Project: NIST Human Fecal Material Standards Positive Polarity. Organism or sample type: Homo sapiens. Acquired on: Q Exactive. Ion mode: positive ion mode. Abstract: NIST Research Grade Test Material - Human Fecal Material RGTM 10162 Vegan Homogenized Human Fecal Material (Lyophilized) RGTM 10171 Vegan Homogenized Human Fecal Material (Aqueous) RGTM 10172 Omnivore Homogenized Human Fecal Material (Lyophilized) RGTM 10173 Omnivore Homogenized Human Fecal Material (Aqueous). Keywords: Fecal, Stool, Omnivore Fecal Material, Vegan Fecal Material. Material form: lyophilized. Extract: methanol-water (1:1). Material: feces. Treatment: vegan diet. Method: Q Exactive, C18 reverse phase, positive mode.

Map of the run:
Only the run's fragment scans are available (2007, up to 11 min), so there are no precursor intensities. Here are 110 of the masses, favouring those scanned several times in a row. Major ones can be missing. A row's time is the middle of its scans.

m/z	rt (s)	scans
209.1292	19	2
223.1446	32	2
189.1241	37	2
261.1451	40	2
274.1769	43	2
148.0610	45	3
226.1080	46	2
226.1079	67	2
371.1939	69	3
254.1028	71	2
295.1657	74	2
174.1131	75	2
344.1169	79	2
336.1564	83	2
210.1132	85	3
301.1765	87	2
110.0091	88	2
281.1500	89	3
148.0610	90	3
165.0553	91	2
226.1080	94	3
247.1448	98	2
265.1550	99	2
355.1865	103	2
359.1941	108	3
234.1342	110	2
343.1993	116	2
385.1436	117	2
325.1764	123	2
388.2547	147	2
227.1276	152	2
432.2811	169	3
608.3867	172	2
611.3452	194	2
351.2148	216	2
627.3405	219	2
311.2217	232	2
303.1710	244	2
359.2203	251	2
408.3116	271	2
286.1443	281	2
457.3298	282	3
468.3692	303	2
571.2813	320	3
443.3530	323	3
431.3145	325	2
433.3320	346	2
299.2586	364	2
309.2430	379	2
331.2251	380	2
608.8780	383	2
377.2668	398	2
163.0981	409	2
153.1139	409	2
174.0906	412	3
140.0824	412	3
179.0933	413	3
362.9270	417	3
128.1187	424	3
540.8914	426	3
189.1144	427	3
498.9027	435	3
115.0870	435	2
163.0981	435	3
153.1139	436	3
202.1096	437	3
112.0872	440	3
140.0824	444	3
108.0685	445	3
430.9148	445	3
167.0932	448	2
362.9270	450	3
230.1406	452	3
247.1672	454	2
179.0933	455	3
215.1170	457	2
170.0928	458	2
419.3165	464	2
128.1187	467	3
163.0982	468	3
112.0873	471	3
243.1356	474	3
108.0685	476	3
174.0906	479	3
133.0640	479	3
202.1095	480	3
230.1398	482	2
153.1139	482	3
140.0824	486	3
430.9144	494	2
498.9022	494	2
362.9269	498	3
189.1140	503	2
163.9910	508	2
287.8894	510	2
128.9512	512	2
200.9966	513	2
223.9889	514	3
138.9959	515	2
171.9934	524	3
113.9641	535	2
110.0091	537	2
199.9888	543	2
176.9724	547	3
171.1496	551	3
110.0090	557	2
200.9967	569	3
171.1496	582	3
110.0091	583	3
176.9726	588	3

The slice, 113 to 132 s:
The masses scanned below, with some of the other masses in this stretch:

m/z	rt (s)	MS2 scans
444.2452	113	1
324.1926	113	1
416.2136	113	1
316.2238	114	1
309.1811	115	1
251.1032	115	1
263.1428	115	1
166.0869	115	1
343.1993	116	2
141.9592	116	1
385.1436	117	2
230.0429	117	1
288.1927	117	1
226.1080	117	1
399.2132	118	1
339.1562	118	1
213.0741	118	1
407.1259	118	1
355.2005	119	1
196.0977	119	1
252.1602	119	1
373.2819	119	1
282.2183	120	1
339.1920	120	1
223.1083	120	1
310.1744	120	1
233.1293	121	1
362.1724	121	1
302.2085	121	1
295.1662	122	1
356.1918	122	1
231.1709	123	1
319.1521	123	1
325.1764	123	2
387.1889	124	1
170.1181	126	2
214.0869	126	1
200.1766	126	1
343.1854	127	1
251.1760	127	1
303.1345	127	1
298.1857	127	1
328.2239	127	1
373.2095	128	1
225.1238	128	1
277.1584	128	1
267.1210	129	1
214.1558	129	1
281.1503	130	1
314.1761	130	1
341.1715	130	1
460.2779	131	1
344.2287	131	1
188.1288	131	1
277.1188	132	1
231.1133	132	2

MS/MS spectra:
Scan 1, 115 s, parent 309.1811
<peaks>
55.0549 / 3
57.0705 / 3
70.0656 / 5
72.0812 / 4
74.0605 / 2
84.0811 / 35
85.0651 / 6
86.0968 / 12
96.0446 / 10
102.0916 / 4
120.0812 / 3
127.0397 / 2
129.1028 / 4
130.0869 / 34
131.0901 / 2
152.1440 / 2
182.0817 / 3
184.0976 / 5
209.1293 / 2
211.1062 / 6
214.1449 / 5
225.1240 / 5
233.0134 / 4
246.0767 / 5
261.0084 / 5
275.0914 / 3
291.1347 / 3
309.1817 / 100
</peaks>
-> Ion formula probably C16H25N2O4+.

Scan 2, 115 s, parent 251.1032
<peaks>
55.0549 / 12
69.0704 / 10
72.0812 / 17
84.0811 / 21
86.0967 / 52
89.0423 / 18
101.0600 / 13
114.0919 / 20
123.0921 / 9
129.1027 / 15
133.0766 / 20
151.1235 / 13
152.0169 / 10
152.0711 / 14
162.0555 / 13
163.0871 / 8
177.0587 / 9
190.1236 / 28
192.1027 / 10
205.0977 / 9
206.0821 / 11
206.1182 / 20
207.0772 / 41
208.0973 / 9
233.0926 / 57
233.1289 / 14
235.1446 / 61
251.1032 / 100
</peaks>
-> Neutral losses: H2O to 233.0926, HNCO to 208.0973, CH3NO to 206.0821, CH2O2 to 205.0977. Ion formula C12H15N2O4+; adduct and structure open. This scan alone may not settle the call.

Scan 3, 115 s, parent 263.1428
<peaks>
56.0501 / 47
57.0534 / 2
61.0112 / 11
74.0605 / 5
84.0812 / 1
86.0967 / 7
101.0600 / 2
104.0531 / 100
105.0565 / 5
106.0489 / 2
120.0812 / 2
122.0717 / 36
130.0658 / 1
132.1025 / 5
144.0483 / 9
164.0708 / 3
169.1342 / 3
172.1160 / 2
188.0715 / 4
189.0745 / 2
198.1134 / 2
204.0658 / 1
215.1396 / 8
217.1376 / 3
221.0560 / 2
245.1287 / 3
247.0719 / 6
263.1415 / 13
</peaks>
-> C11H23N2O3S+; most likely C11H22N2O3S as [M+H]+. No structure assigned. Class: Carboxylic acids and derivatives.

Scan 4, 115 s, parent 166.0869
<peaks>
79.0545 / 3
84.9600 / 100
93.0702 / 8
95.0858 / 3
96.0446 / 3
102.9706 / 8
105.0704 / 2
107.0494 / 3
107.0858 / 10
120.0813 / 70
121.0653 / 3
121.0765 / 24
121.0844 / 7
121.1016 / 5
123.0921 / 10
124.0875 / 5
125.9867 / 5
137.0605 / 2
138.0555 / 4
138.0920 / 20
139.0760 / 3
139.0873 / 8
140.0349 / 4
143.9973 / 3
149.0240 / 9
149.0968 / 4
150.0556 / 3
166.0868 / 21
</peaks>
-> Neutral losses: CO to 138.0920, CH2O2 to 120.0813. Ion formula C9H12NO2+; adduct and structure open. Much of the strong signal is not assigned to this ion.

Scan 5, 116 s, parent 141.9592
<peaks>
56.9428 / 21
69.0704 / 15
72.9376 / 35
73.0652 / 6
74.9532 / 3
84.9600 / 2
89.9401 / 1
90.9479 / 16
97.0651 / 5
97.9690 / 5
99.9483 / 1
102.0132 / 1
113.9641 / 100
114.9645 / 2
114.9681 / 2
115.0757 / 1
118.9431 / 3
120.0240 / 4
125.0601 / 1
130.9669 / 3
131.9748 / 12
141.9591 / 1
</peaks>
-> Likely inorganic or metal-containing ion.

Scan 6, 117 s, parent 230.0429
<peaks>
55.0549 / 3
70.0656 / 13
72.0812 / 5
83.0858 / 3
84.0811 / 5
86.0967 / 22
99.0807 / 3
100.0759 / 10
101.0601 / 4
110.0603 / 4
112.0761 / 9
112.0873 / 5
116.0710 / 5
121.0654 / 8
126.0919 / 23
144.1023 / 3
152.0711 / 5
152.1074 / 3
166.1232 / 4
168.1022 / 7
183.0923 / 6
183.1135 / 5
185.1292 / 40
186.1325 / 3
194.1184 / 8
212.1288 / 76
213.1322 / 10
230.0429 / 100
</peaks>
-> Ion formula probably C10H9NNaO4+. Another ion of the same compound would help confirm this. Much of the strong signal is not assigned to this ion.

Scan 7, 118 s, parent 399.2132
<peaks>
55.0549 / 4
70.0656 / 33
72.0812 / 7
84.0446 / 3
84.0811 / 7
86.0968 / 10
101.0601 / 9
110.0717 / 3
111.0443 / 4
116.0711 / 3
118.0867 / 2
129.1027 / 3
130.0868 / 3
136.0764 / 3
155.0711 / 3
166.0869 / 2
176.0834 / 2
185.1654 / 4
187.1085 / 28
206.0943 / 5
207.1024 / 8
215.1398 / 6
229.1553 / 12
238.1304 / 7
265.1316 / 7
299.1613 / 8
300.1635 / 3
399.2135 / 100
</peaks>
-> Small ions: 101.0601 C5H9O2+, 86.0968 C5H12N+, 84.0811 C5H10N+, 72.0812 C4H10N+, 70.0656 C4H8N+. Often a marker: 86.0968 (leucine or isoleucine immonium), 84.0811 (lysine or pipecolate immonium), 70.0656 (proline immonium); isomers are possible. Formula candidates: C19H31N2O7+, score 0.68.

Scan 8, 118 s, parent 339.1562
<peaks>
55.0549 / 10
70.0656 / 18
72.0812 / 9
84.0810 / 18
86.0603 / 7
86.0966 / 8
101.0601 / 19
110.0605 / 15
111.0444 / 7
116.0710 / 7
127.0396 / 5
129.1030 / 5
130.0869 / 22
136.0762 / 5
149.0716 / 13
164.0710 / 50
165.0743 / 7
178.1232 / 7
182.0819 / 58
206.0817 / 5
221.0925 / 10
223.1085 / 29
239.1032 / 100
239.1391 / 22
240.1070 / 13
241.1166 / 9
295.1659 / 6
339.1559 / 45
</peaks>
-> Small ions: 130.0869 C6H12NO2+, 110.0605 C6H8NO+, 101.0601 C5H9O2+, 84.0810 C5H10N+, 70.0656 C4H8N+. Often a marker: 84.0810 (lysine or pipecolate immonium), 70.0656 (proline immonium); isomers are possible. Formula candidates: C16H23N2O6+, score 0.32.

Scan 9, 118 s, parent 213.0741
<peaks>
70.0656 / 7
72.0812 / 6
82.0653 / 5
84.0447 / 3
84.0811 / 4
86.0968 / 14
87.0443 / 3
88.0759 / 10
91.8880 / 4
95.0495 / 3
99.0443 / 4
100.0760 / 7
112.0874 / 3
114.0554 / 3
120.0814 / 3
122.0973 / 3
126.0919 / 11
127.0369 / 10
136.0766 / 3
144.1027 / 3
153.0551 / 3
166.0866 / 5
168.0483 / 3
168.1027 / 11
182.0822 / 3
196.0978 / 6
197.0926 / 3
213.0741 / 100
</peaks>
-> Small ions: 120.0814 C8H10N+, 99.0443 C5H7O2+, 84.0447 C4H6NO+, 82.0653 C5H8N+, 70.0656 C4H8N+. Often a marker: 120.0814 (phenylalanine immonium), 84.0447 (glutamate or glutamine fragment), 70.0656 (proline immonium); isomers are possible.

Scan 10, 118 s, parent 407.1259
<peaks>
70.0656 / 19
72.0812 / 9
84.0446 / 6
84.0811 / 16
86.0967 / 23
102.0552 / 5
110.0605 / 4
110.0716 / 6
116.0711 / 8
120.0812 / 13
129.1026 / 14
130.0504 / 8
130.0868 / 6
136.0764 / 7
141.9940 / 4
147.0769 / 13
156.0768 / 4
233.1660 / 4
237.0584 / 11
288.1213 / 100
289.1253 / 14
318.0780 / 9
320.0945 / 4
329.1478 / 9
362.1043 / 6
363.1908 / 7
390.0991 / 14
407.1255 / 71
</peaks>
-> Neutral losses: NH3 to 390.0991. Ion formula probably C17H24N2NaO6S+. Another ion of the same compound would help confirm this.

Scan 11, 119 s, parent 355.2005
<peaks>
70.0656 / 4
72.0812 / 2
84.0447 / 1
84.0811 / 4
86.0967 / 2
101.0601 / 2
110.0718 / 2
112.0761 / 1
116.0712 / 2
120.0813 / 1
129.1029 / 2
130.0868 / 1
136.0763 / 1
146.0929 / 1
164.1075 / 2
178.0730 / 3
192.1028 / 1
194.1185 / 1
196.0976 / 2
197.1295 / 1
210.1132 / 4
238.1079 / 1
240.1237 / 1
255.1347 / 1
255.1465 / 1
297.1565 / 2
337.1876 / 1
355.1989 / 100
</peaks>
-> Ion formula probably C16H27N4O5+.

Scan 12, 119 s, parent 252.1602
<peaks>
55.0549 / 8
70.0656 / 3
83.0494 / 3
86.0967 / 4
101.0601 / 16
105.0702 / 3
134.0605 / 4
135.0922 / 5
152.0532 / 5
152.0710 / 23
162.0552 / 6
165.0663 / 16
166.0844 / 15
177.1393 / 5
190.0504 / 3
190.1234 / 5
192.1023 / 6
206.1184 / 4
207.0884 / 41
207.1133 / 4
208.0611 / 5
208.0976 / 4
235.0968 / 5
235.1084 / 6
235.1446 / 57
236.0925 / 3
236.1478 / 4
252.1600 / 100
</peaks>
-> Small ions: 152.0710 C8H10NO2+, 101.0601 C5H9O2+, 86.0967 C5H12N+, 83.0494 C5H7O+, 55.0549 C4H7+.

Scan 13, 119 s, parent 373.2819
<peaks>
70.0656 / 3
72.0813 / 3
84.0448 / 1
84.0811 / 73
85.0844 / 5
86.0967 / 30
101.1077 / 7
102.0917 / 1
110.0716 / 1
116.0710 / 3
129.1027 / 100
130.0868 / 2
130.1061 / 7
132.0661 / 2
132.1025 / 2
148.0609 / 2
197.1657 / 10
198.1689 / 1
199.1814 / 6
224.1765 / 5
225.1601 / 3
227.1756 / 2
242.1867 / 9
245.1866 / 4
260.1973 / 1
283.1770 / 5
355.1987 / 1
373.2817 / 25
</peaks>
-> [M+H]+ of C18H36N4O4; a weak lead is Leu-Lys-Leu, CC(C)CC(N)C(=O)NC(CCCCN)C(=O)NC(CC(C)C)C(=O)O or something close to it.

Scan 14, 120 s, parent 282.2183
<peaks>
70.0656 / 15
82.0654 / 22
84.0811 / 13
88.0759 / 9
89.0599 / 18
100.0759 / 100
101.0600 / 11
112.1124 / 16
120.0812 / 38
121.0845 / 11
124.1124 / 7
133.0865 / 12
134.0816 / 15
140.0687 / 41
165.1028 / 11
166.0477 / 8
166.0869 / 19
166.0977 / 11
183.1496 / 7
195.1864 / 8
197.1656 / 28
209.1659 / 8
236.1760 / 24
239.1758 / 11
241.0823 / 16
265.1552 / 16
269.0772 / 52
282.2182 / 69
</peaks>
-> Neutral losses: C2H6O to 236.1760. Ion formula C15H28N3O2+; adduct and structure open. This scan alone may not settle the call.

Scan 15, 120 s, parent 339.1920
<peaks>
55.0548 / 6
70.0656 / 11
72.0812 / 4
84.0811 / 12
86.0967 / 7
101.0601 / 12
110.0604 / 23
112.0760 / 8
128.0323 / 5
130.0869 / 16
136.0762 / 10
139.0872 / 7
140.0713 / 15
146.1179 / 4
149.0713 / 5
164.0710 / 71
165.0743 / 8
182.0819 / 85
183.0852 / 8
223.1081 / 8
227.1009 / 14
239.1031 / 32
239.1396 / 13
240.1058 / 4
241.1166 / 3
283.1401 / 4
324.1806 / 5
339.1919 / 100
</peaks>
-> Ion formula probably C17H27N2O5+. This scan alone may not settle the call.

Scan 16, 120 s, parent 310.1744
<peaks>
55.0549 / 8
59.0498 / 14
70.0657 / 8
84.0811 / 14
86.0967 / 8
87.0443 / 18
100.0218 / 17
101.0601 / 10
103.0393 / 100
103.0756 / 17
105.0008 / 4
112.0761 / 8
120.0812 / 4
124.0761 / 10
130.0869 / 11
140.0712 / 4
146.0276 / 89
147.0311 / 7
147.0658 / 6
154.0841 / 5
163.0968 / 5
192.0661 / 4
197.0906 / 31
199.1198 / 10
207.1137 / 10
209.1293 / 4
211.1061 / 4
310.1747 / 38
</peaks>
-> C13H25N3NaO4+; most likely C13H25N3O4 as [M+Na]+. No structure assigned. This scan alone may not settle the call.

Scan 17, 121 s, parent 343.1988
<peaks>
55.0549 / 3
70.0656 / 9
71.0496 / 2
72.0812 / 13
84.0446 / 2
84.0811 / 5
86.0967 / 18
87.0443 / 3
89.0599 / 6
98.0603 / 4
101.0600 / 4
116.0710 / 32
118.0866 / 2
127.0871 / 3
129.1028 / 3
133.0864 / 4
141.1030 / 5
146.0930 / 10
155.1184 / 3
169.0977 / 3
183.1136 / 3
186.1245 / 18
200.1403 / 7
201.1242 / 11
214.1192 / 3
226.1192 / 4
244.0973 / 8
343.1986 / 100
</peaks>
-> Ion formula probably C15H27N4O5+. This scan alone may not settle the call.
Chance of each structure for C15H26N4O5 [M+H]+: Asn-Ile-Pro, CCC(C)C(NC(=O)C(N)CC(N)=O)C(=O)N1CCCC1C(=O)O 17%; Asn-Leu-Pro, CC(C)CC(NC(=O)C(N)CC(N)=O)C(=O)N1CCCC1C(=O)O 5%; something else 78%

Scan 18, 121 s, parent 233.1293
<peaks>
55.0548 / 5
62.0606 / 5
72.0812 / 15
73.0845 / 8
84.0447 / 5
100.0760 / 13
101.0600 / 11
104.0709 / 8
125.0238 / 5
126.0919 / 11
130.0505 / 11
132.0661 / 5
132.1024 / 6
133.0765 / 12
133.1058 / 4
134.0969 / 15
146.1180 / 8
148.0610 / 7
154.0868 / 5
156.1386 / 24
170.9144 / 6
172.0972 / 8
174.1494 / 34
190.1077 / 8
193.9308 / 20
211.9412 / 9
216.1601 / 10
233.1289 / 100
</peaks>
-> Ion formula probably C13H17N2O2+. This spectrum alone may not be enough to confirm it.

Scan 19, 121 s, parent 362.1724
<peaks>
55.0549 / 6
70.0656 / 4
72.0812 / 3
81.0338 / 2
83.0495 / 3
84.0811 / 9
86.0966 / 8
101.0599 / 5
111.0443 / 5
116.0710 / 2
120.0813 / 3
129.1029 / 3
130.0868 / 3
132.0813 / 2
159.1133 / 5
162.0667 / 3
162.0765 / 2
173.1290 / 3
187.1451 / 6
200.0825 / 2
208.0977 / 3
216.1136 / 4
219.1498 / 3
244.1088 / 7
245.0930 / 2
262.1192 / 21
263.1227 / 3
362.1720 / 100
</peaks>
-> Neutral losses: C6H10O4 to 216.1136. Small ions: 159.1133 C7H15N2O2+, 111.0443 C6H7O2+, 86.0966 C5H12N+, 84.0811 C5H10N+, 55.0549 C4H7+. Often a marker: 86.0966 (leucine or isoleucine immonium), 84.0811 (lysine or pipecolate immonium); isomers are possible. Formula candidates: C18H24N3O5+, score 0.18.

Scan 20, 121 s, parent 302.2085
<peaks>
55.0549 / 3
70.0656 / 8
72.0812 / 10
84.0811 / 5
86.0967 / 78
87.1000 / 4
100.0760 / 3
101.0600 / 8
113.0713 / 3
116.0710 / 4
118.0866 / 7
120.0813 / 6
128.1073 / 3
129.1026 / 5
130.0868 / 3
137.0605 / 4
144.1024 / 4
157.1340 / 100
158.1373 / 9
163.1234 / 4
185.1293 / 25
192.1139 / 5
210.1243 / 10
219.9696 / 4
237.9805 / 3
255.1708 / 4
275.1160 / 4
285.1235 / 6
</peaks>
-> [M+H]+ of C14H27N3O4; a weak lead is Ala-Ile-Val, CCC(C)C(NC(=O)C(C)N)C(=O)NC(C(=O)O)C(C)C or something close to it.

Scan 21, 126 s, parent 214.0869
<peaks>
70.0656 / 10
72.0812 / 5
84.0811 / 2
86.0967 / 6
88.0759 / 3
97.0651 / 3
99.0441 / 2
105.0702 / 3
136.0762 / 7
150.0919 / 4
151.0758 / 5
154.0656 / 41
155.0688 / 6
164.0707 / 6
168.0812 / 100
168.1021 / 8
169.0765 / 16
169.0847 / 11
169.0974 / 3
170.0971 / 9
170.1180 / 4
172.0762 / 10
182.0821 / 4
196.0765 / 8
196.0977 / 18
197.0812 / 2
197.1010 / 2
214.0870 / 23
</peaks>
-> Ion formula C13H12NO2+; adduct and structure open.

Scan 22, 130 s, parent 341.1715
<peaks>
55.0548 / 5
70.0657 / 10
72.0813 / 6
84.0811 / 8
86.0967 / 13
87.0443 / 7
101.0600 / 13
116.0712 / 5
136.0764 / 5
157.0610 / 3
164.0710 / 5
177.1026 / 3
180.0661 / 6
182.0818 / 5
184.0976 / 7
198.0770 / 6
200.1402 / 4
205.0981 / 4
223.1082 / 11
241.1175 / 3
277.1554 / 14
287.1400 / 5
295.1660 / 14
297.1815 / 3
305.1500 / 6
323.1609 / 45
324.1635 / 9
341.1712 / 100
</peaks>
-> C16H25N2O6+; most likely C16H24N2O6 as [M+H]+. No structure assigned.
Chance of each structure for C16H24N2O6 [M+H]+: Miridesap, O=C(O)C1CCCN1C(=O)CCCCC(=O)N1CCCC1C(=O)O 20%; 2,11-diethyl-3,10-diimino-4,9-dioxododecanedioic acid, CCC(C(=N)C(=O)CCCCC(=O)C(=N)C(CC)C(=O)O)C(=O)O 6%; CC(C)C(C(=O)O)N1C(=O)C=C(CC(N)CCCCC(=O)O)C1=O 5%; CC(C)C1C(=O)N2CCCC2C2(O)OC(C(=O)O)(C(C)C)C(=O)N12 3%; something else 66%

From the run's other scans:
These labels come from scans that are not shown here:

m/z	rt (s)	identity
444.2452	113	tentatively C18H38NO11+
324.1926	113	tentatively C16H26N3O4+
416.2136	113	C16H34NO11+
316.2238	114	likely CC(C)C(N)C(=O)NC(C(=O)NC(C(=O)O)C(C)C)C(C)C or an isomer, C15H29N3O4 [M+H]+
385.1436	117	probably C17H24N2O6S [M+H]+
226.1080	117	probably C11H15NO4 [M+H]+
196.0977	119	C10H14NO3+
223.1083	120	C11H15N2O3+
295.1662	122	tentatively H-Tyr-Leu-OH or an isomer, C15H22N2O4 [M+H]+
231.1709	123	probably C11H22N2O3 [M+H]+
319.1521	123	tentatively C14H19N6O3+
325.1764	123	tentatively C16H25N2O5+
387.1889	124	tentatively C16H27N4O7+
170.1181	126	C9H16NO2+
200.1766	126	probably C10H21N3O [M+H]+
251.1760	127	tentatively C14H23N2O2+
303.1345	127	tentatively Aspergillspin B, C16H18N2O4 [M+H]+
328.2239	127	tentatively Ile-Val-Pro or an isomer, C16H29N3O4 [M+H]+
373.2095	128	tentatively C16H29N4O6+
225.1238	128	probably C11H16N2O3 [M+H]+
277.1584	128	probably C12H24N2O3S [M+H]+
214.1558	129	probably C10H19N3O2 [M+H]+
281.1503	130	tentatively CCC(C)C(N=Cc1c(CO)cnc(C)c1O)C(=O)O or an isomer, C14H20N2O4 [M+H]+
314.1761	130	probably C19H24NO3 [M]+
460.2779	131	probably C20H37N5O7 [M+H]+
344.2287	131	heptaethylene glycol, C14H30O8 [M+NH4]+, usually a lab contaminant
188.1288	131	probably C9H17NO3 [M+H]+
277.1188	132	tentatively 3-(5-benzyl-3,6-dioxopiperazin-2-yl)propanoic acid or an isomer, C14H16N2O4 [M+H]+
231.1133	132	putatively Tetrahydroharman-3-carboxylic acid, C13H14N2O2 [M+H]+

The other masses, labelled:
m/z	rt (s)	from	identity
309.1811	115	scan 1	tentatively C16H25N2O4+
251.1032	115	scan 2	probably C12H15N2O4+
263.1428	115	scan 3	probably C11H22N2O3S [M+H]+
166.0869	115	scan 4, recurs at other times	probably C9H12NO2+ (the spectrum may be mixed) (perhaps background, or a peak's tail)
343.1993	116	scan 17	tentatively C15H27N4O5+
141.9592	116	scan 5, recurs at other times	probably an inorganic or metal-containing ion (perhaps background, or a peak's tail)
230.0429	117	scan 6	tentatively C10H9NNaO4+ (the spectrum may be mixed)
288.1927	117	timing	probably [M+H]+ of the molecule that gives 310.1744 (C13H25N3O4)
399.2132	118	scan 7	unknown
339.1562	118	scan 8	unknown
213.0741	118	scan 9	unknown
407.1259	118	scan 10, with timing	probably [M+Na]+ of the molecule that gives 385.1436 (C17H24N2O6S)
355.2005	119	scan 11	tentatively C16H27N4O5+
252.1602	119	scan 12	unknown
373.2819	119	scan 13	tentatively Leu-Lys-Leu or an isomer, C18H36N4O4 [M+H]+
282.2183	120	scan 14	probably C15H28N3O2+
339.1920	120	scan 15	tentatively C17H27N2O5+
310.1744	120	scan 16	probably C13H25N3O4 [M+Na]+
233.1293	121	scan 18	tentatively C13H17N2O2+
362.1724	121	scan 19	unknown
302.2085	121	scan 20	tentatively Ala-Ile-Val or an isomer, C14H27N3O4 [M+H]+
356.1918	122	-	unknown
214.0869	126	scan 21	C13H12NO2+
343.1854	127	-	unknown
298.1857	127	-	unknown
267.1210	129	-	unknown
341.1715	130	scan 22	probably C16H24N2O6 [M+H]+

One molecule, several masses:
- At 117 s, 2 masses probably come from one molecule, C17H24N2O6S: 385.1436 [M+H]+ and 407.1259 [M+Na]+.
- At 120 s, 2 masses probably come from one molecule, C13H25N3O4: 310.1744 [M+Na]+ and 288.1927 [M+H]+.